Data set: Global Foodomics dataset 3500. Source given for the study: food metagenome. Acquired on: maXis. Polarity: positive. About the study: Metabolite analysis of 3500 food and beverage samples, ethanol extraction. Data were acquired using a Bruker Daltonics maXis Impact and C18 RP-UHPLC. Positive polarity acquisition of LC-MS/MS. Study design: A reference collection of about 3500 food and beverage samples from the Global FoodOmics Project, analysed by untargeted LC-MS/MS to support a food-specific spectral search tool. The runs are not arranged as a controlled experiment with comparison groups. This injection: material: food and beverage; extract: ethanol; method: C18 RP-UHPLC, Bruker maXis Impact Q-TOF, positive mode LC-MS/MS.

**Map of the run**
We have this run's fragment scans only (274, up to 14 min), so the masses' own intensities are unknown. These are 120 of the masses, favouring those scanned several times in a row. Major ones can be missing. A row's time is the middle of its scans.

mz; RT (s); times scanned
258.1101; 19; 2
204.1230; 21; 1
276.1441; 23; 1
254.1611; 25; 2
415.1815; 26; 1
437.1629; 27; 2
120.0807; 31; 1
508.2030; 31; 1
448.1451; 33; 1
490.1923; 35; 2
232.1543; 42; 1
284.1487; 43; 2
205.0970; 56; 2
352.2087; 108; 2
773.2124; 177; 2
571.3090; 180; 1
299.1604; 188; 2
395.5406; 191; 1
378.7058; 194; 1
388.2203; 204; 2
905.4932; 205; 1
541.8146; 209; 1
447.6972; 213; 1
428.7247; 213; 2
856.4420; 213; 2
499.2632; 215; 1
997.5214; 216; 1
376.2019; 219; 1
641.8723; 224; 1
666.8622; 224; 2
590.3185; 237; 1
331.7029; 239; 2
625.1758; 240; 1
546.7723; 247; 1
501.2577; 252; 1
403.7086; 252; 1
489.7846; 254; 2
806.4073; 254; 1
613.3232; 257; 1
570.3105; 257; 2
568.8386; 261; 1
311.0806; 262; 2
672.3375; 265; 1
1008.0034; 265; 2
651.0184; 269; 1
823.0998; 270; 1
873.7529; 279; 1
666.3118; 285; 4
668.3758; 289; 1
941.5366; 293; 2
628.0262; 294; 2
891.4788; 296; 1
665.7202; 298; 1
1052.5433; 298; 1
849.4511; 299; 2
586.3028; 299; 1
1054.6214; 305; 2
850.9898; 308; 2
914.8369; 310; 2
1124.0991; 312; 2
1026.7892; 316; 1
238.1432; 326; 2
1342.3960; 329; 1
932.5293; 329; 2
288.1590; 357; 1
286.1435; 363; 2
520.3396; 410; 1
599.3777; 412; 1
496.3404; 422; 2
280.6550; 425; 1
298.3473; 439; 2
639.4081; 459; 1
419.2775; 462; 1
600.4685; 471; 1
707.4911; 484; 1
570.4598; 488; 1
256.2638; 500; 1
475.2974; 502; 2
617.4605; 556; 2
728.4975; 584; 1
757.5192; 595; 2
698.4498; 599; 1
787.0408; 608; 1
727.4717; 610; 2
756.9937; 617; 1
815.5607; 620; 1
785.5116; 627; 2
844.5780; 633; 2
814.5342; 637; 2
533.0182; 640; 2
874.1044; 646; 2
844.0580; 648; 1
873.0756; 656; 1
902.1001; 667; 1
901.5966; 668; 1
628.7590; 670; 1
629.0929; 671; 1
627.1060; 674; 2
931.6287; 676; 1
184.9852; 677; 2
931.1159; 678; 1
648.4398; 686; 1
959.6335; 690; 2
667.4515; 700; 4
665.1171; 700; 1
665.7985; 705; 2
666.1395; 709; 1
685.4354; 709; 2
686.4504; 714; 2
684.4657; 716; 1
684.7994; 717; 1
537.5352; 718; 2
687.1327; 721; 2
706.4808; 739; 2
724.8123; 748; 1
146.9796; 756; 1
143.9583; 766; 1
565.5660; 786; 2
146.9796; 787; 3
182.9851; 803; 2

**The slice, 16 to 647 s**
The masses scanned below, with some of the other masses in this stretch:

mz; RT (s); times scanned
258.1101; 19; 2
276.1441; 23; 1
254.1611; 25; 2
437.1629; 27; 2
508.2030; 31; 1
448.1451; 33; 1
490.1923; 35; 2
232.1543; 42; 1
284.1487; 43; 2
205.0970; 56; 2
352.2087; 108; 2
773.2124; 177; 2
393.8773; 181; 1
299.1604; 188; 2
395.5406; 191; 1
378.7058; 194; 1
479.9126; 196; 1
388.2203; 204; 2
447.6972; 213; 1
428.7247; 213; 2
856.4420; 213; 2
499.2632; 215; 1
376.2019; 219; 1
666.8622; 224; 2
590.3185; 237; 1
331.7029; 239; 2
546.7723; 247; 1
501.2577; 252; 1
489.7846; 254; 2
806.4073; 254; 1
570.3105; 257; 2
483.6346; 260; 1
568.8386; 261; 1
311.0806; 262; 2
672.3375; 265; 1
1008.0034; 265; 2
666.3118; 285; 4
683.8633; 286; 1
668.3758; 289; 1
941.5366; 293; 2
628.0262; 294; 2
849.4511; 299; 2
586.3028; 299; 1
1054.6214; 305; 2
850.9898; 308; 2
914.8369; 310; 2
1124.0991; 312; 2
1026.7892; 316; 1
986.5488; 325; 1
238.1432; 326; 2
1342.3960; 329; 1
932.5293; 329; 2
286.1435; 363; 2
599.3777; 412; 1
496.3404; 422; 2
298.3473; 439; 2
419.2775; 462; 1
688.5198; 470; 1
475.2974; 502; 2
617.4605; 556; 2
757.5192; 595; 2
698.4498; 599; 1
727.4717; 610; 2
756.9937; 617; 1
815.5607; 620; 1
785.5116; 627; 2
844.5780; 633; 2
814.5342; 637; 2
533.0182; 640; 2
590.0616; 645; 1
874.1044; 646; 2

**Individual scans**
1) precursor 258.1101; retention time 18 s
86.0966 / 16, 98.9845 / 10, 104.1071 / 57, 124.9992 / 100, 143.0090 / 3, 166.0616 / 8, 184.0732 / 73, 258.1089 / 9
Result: Losses: C3H6O2 (methyl acetate or propionic acid) to 184.0732. Marker ions: 184.0732 phosphocholine head group, 104.1071 choline. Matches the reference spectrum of Glycero-3-phosphocholine. Formula C8H20NO6P, ion [M+H]+, structure C[N+](C)(C)CCOP(=O)([O-])OCC(O)CO. Stereochemistry is not determined.

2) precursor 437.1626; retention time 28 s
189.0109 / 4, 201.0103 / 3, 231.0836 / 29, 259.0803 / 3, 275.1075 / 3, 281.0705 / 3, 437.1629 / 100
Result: C16H30NaO12+; most likely C16H30O12 as [M+Na]+. No structure assigned. Another ion of the same compound would help confirm this.

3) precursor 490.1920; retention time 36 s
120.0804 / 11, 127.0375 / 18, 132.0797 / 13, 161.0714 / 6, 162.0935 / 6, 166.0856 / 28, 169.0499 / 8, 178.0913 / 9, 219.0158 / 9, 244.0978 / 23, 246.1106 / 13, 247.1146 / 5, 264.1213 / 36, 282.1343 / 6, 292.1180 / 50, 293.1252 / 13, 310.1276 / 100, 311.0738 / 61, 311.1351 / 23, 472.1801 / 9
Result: Fragments: 311.1351 C12H23O9+, 310.1276 C15H20NO6+, 292.1180 C15H18NO5+, 244.0978 C14H14NO3+, 166.0856 C9H12NO2+, 120.0804 C8H10N+. C21H32NO12+; most likely C21H31NO12 as [M+H]+. No structure assigned.
Ranked candidates for C21H31NO12 [M+H]+: O=C(O)C(Cc1ccccc1)NCC1(O)OCC(O)C(OC2OC(CO)C(O)C(O)C2O)C1O, p=0.24; O=C(O)C(Cc1ccccc1)NCC1(O)OC(CO)C(OC2OC(CO)C(O)C(O)C2O)C1O (in silico), p=0.06; not listed, p=0.70

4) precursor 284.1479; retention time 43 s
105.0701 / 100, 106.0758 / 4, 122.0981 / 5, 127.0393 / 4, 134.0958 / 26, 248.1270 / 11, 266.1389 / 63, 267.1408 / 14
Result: Peaks explained: 266.1389 C14H20NO4+, 248.1270 C14H18NO3+, 134.0958 C9H12N+, 105.0701 C8H9+. C14H22NO5+; most likely C14H21NO5 as [M+H]+. No structure assigned.
Ranked candidates for C14H21NO5 [M+H]+: 3,4,5,6-tetrahydroxy-2-(2-phenylethylamino)hexanal, O=CC(NCCc1ccccc1)C(O)C(O)C(O)CO, p=0.14; OCC1OC(O)(CNCCc2ccccc2)C(O)C1O (in silico), p=0.05; OC1COC(O)(CNCCc2ccccc2)C(O)C1O (in silico), p=0.05; OCC1(O)OC(CNCCc2ccccc2)C(O)C1O, p=0.03; not listed, p=0.73

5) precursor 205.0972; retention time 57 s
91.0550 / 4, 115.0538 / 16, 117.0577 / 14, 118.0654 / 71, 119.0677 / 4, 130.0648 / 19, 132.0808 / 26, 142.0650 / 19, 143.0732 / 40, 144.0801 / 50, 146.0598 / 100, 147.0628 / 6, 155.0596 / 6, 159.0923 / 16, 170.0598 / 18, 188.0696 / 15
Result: Peaks explained: 146.0598 C9H8NO+, 144.0801 C10H10N+, 142.0650 C10H8N+, 132.0808 C9H10N+, 130.0648 C9H8N+, 118.0654 C8H8N+. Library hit: Tryptophan; C11H12N2O2; [M+H]+; NC(Cc1c[nH]c2ccccc12)C(=O)O.

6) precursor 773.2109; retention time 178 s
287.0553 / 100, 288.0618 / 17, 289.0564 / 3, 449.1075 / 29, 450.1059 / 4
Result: Assigned ions: 449.1075 C21H21O11+, 287.0553 C15H11O6+. The ion is C33H41O21+.

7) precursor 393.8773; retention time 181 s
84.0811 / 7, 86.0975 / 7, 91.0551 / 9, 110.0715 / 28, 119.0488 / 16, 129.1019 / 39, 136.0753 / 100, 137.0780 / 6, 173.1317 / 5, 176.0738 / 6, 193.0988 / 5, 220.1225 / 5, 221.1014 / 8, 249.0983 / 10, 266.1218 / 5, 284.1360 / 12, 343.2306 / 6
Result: Low-mass fragments fit 173.1317 C13H17+, 84.0811 C5H10N+. No confident formula. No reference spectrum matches.

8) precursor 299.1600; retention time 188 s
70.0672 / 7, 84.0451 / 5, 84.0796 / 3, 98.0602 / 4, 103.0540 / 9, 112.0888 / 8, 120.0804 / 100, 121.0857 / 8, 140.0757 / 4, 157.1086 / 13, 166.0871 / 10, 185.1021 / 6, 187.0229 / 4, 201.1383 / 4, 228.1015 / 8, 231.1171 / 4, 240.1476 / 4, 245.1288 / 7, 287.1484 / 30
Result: Low-mass fragments fit 166.0871 C9H12NO2+, 120.0804 C8H10N+, 103.0540 C8H7+. Commonly read as 120.0804 (phenylalanine immonium), though other structures fit. No confident formula. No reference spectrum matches.

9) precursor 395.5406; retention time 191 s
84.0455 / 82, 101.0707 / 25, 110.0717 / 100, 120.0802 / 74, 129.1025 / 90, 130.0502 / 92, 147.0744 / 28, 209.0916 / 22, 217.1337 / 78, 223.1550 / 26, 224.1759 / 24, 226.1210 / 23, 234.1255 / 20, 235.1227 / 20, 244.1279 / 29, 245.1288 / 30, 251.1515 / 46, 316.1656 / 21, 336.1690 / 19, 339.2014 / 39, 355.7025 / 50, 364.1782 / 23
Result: Low-mass fragments fit 130.0502 C5H8NO3+, 129.1025 C6H13N2O+, 120.0802 C8H10N+, 101.0707 C4H9N2O+. Commonly read as 120.0802 (phenylalanine immonium), though other structures fit. No confident formula. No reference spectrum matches.

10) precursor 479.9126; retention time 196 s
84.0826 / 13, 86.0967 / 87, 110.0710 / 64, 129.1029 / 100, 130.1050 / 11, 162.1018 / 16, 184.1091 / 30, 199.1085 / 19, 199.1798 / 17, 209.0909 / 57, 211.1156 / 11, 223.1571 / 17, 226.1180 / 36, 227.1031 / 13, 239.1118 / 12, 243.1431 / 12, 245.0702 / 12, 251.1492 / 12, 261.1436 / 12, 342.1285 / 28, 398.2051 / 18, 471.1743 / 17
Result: Low-mass fragments fit 162.1018 C9H12N3+, 129.1029 C6H13N2O+, 110.0710 C5H8N3+, 86.0967 C5H12N+. Commonly read as 110.0710 (histidine immonium), 86.0967 (leucine or isoleucine immonium), though other structures fit. No confident formula. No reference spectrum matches.

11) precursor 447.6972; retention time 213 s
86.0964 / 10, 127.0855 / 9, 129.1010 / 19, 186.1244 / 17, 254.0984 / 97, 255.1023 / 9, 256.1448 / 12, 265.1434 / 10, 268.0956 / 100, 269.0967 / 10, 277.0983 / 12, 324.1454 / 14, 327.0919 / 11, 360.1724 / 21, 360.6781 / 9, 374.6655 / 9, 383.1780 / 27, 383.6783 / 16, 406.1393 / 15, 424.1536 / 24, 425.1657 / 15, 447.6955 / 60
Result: Low-mass fragments fit 86.0964 C5H12N+. No confident formula. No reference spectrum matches.

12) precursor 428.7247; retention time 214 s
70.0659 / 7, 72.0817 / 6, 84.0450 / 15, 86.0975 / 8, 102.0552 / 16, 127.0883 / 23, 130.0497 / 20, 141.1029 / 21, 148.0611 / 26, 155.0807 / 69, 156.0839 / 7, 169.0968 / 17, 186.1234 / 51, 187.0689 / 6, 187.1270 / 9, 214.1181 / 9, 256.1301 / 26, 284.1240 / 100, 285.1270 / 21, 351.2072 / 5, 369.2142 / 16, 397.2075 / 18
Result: Low-mass fragments fit 141.1029 C7H13N2O+, 130.0497 C5H8NO3+, 102.0552 C4H8NO2+, 84.0450 C4H6NO+, 70.0659 C4H8N+. No confident formula. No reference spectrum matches.

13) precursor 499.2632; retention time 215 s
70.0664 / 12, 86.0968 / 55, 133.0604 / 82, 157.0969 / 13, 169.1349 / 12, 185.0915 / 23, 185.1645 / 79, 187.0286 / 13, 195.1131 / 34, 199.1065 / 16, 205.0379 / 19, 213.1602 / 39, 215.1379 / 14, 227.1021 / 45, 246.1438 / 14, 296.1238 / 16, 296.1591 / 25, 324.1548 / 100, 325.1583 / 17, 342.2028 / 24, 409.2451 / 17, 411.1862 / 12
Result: Low-mass fragments fit 86.0968 C5H12N+. Commonly read as 86.0968 (leucine or isoleucine immonium), though other structures fit. No confident formula. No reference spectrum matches.

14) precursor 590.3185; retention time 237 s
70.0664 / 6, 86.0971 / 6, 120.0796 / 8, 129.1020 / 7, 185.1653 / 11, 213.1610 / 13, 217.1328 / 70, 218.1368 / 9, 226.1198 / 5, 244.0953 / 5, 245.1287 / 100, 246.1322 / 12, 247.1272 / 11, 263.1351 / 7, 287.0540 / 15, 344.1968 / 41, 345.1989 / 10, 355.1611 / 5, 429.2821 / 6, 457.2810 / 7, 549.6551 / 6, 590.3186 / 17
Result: Tentative composition C29H44N5O8+.
Ranked candidates for C29H43N5O8 [M+H]+: CC(C)CC(NC(=O)C(Cc1ccccc1)NC(=O)C1CCCN1C(=O)C(N)C(C)C)C(=O)NC(CC(=O)O)C(=O)O, p=0.06; CCC(C)C(NC(=O)C(CC(=O)O)NC(=O)C(NC(=O)C1CCCN1C(=O)C(N)Cc1ccccc1)C(C)C)C(=O)O (in silico), p=0.05; CC(C)CC(N)C(=O)N1CCCC1C(=O)NC(Cc1ccccc1)C(=O)NC(C(=O)NC(CC(=O)O)C(=O)O)C(C)C (in silico), p=0.04; CC(C)CC(NC(=O)C(CC(=O)O)NC(=O)C(Cc1ccccc1)NC(=O)C1CCCN1C(=O)C(N)C(C)C)C(=O)O (in silico), p=0.04; not listed, p=0.81

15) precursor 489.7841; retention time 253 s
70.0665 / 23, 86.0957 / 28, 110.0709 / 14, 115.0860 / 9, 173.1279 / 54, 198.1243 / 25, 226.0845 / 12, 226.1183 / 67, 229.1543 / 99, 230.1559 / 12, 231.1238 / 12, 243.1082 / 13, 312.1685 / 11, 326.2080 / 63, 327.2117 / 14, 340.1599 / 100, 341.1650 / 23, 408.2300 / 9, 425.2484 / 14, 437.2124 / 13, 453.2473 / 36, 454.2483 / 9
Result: Low-mass fragments fit 115.0860 C5H11N2O+, 110.0709 C5H8N3+, 86.0957 C5H12N+. Commonly read as 86.0957 (leucine or isoleucine immonium), though other structures fit. No confident formula. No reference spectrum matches.

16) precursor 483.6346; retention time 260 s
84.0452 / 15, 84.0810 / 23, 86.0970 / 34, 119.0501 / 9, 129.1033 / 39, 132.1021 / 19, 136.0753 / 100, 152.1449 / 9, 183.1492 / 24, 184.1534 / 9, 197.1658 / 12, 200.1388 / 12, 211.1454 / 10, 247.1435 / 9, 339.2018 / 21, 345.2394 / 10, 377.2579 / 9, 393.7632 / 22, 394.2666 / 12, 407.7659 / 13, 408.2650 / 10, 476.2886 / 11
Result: Low-mass fragments fit 132.1021 C6H14NO2+, 86.0970 C5H12N+, 84.0810 C5H10N+. Commonly read as 86.0970 (leucine or isoleucine immonium), 84.0810 (lysine or pipecolate immonium), though other structures fit. No confident formula. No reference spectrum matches.

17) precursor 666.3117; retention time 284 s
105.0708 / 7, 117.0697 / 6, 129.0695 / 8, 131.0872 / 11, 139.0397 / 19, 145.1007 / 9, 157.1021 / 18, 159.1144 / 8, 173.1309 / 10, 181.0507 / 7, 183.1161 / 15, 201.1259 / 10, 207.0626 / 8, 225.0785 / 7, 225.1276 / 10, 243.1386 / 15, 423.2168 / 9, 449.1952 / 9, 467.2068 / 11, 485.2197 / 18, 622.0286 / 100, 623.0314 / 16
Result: Assigned ions: 157.1021 C12H13+, 139.0397 C7H7O3+. The ion is C33H48NO13+. Some main peaks are unassigned, so the spectrum may be mixed.

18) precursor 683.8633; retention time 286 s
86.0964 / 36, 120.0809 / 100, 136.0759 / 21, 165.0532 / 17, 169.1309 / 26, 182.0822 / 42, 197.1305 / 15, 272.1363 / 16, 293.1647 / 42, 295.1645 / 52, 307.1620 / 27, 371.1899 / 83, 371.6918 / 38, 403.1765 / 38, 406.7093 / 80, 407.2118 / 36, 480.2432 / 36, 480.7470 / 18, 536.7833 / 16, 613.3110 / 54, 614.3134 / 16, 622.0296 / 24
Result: Low-mass fragments fit 136.0759 C8H10NO+, 120.0809 C8H10N+, 86.0964 C5H12N+. Commonly read as 136.0759 (tyrosine immonium), 120.0809 (phenylalanine immonium), 86.0964 (leucine or isoleucine immonium), though other structures fit. No confident formula. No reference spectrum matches.

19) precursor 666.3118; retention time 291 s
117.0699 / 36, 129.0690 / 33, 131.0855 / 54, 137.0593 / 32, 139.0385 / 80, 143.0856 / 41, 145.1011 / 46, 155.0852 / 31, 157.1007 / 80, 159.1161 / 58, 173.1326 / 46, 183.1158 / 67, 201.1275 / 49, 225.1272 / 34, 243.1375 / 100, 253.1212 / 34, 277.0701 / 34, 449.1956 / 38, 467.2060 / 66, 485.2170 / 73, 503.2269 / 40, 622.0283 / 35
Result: Fragments: 243.1375 C16H19O2+, 157.1007 C12H13+. Formula C33H47NO13, ion [M+H]+. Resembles Natamycin (CC1CC=CC=CC=CC=CC(OC2OC(C)C(O)C(N)C2O)CC2OC(O)(CC(O)CC3OC3C=CC(=O)O1)CC(O)C2C(=O)O) but not peak for peak; possibly an isomer.

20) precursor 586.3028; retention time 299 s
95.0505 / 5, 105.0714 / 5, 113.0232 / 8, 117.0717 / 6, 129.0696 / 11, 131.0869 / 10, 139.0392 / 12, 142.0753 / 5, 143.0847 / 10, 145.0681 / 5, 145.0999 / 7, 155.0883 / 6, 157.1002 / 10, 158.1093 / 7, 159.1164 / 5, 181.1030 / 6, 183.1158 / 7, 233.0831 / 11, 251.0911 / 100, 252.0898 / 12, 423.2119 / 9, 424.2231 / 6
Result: Low-mass fragments fit 139.0392 C7H7O3+, 129.0696 C10H9+, 113.0232 C5H5O3+. No confident formula. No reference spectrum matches.

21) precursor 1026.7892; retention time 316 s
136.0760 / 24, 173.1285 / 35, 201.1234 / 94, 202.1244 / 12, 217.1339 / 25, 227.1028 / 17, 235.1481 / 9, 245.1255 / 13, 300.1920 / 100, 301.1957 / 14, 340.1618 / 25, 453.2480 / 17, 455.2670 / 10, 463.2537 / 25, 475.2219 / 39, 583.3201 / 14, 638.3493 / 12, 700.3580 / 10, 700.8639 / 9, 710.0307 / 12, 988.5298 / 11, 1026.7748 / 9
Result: Low-mass fragments fit 173.1285 C8H17N2O2+, 136.0760 C8H10NO+. Commonly read as 136.0760 (tyrosine immonium), though other structures fit. No confident formula. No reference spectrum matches.

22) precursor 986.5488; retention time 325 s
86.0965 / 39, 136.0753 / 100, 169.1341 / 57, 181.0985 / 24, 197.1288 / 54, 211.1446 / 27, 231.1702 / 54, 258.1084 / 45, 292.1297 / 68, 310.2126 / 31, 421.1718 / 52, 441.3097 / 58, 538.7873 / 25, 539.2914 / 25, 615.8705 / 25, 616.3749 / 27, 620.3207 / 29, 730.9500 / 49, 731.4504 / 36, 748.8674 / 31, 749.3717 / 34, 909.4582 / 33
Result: Low-mass fragments fit 169.1341 C9H17N2O+, 86.0965 C5H12N+. Commonly read as 86.0965 (leucine or isoleucine immonium), though other structures fit. No confident formula. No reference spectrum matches.

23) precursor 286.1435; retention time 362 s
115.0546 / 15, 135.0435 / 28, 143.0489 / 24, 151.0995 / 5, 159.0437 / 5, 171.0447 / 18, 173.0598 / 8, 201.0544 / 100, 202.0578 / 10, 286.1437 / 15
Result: Assigned ions: 201.0544 C12H9O3+, 171.0447 C11H7O2+, 143.0489 C10H7O+, 135.0435 C8H7O2+. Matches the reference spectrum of Piperine. Formula C17H19NO3, ion [M+H]+, structure O=C(C=CC=Cc1ccc2c(c1)OCO2)N1CCCCC1.

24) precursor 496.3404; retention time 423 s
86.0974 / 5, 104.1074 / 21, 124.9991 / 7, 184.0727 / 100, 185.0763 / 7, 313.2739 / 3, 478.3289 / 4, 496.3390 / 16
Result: Fragment formulas: 184.0727 C5H15NO4P+, 124.9991 C2H6O4P+, 104.1074 C5H14NO+, 86.0974 C5H12N+. lysophosphatidylcholine; LPC 16:0; C24H50NO7P; [M+H]+.

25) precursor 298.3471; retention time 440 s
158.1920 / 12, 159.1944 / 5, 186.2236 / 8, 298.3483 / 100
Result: The ion is C20H44N+.

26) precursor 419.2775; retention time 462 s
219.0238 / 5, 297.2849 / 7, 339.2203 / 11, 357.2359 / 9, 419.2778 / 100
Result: Tentative composition C23H40NaO5+. A better scan would help confirm this.

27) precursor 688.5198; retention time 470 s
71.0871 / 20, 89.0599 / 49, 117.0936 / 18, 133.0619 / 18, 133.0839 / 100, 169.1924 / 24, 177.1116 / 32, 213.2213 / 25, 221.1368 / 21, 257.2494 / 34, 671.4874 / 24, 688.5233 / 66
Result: The ion is C34H74NO12+. A better scan would help confirm this.

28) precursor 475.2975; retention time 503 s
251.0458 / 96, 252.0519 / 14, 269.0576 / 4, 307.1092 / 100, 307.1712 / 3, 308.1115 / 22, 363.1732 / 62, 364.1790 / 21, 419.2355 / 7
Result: Peaks explained: 419.2355 C24H36O4P+, 363.1732 C20H28O4P+, 307.1092 C16H20O4P+, 251.0458 C12H12O4P+. C28H44O4P+; most likely C28H43O4P as [M+H]+. No structure assigned.

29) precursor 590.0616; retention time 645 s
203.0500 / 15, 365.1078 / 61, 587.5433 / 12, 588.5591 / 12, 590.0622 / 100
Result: Reads as inorganic or metal-containing ion. A better scan would help confirm this.

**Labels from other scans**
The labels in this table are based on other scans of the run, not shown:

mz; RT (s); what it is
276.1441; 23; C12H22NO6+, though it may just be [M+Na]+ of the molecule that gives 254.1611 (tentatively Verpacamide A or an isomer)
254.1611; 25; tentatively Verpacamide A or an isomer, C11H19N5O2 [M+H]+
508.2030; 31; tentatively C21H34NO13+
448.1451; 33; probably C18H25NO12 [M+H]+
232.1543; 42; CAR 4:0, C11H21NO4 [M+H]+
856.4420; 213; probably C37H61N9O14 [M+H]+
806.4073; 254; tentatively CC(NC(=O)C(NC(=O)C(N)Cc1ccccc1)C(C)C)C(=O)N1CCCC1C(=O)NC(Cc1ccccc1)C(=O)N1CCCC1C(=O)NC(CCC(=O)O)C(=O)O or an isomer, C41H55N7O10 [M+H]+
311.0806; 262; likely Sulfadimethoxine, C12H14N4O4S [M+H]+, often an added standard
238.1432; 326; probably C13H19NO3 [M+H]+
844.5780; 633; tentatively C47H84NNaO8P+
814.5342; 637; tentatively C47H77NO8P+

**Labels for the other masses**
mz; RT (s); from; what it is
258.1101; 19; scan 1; putatively Glycero-3-phosphocholine, C8H20NO6P [M+H]+
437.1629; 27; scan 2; probably C16H30O12 [M+Na]+
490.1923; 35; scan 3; probably C21H31NO12 [M+H]+
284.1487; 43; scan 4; probably C14H21NO5 [M+H]+
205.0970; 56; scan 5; putatively Tryptophan, C11H12N2O2 [M+H]+
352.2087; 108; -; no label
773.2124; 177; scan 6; C33H41O21+
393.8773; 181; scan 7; no label
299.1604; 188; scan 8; no label
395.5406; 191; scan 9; no label
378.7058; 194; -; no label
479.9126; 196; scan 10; no label
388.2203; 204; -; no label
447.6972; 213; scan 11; no label
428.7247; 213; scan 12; no label
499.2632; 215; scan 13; no label
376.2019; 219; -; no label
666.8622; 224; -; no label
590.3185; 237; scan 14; tentatively C29H44N5O8+
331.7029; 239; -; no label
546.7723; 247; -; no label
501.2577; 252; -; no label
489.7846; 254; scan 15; no label
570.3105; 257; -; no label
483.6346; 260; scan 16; no label
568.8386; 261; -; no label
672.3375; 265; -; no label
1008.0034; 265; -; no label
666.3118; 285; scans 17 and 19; tentatively Natamycin or an isomer, C33H47NO13 [M+H]+
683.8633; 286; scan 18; no label
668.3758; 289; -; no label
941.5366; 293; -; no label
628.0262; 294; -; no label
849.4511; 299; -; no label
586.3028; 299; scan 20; no label
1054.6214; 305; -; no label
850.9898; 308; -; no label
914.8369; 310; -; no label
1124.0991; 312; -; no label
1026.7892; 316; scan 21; no label
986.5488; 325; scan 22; no label
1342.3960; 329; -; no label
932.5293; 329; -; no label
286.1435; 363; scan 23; putatively Piperine, C17H19NO3 [M+H]+
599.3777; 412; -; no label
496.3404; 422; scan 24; LPC 16:0, C24H50NO7P [M+H]+
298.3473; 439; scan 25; probably C20H44N+
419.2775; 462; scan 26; tentatively C23H40NaO5+
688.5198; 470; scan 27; probably C34H74NO12+
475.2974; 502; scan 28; probably C28H43O4P [M+H]+
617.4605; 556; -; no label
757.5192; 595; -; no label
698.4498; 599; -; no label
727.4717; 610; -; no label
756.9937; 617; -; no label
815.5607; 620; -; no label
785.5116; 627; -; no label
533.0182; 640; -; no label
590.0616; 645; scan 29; probably an inorganic or metal-containing ion
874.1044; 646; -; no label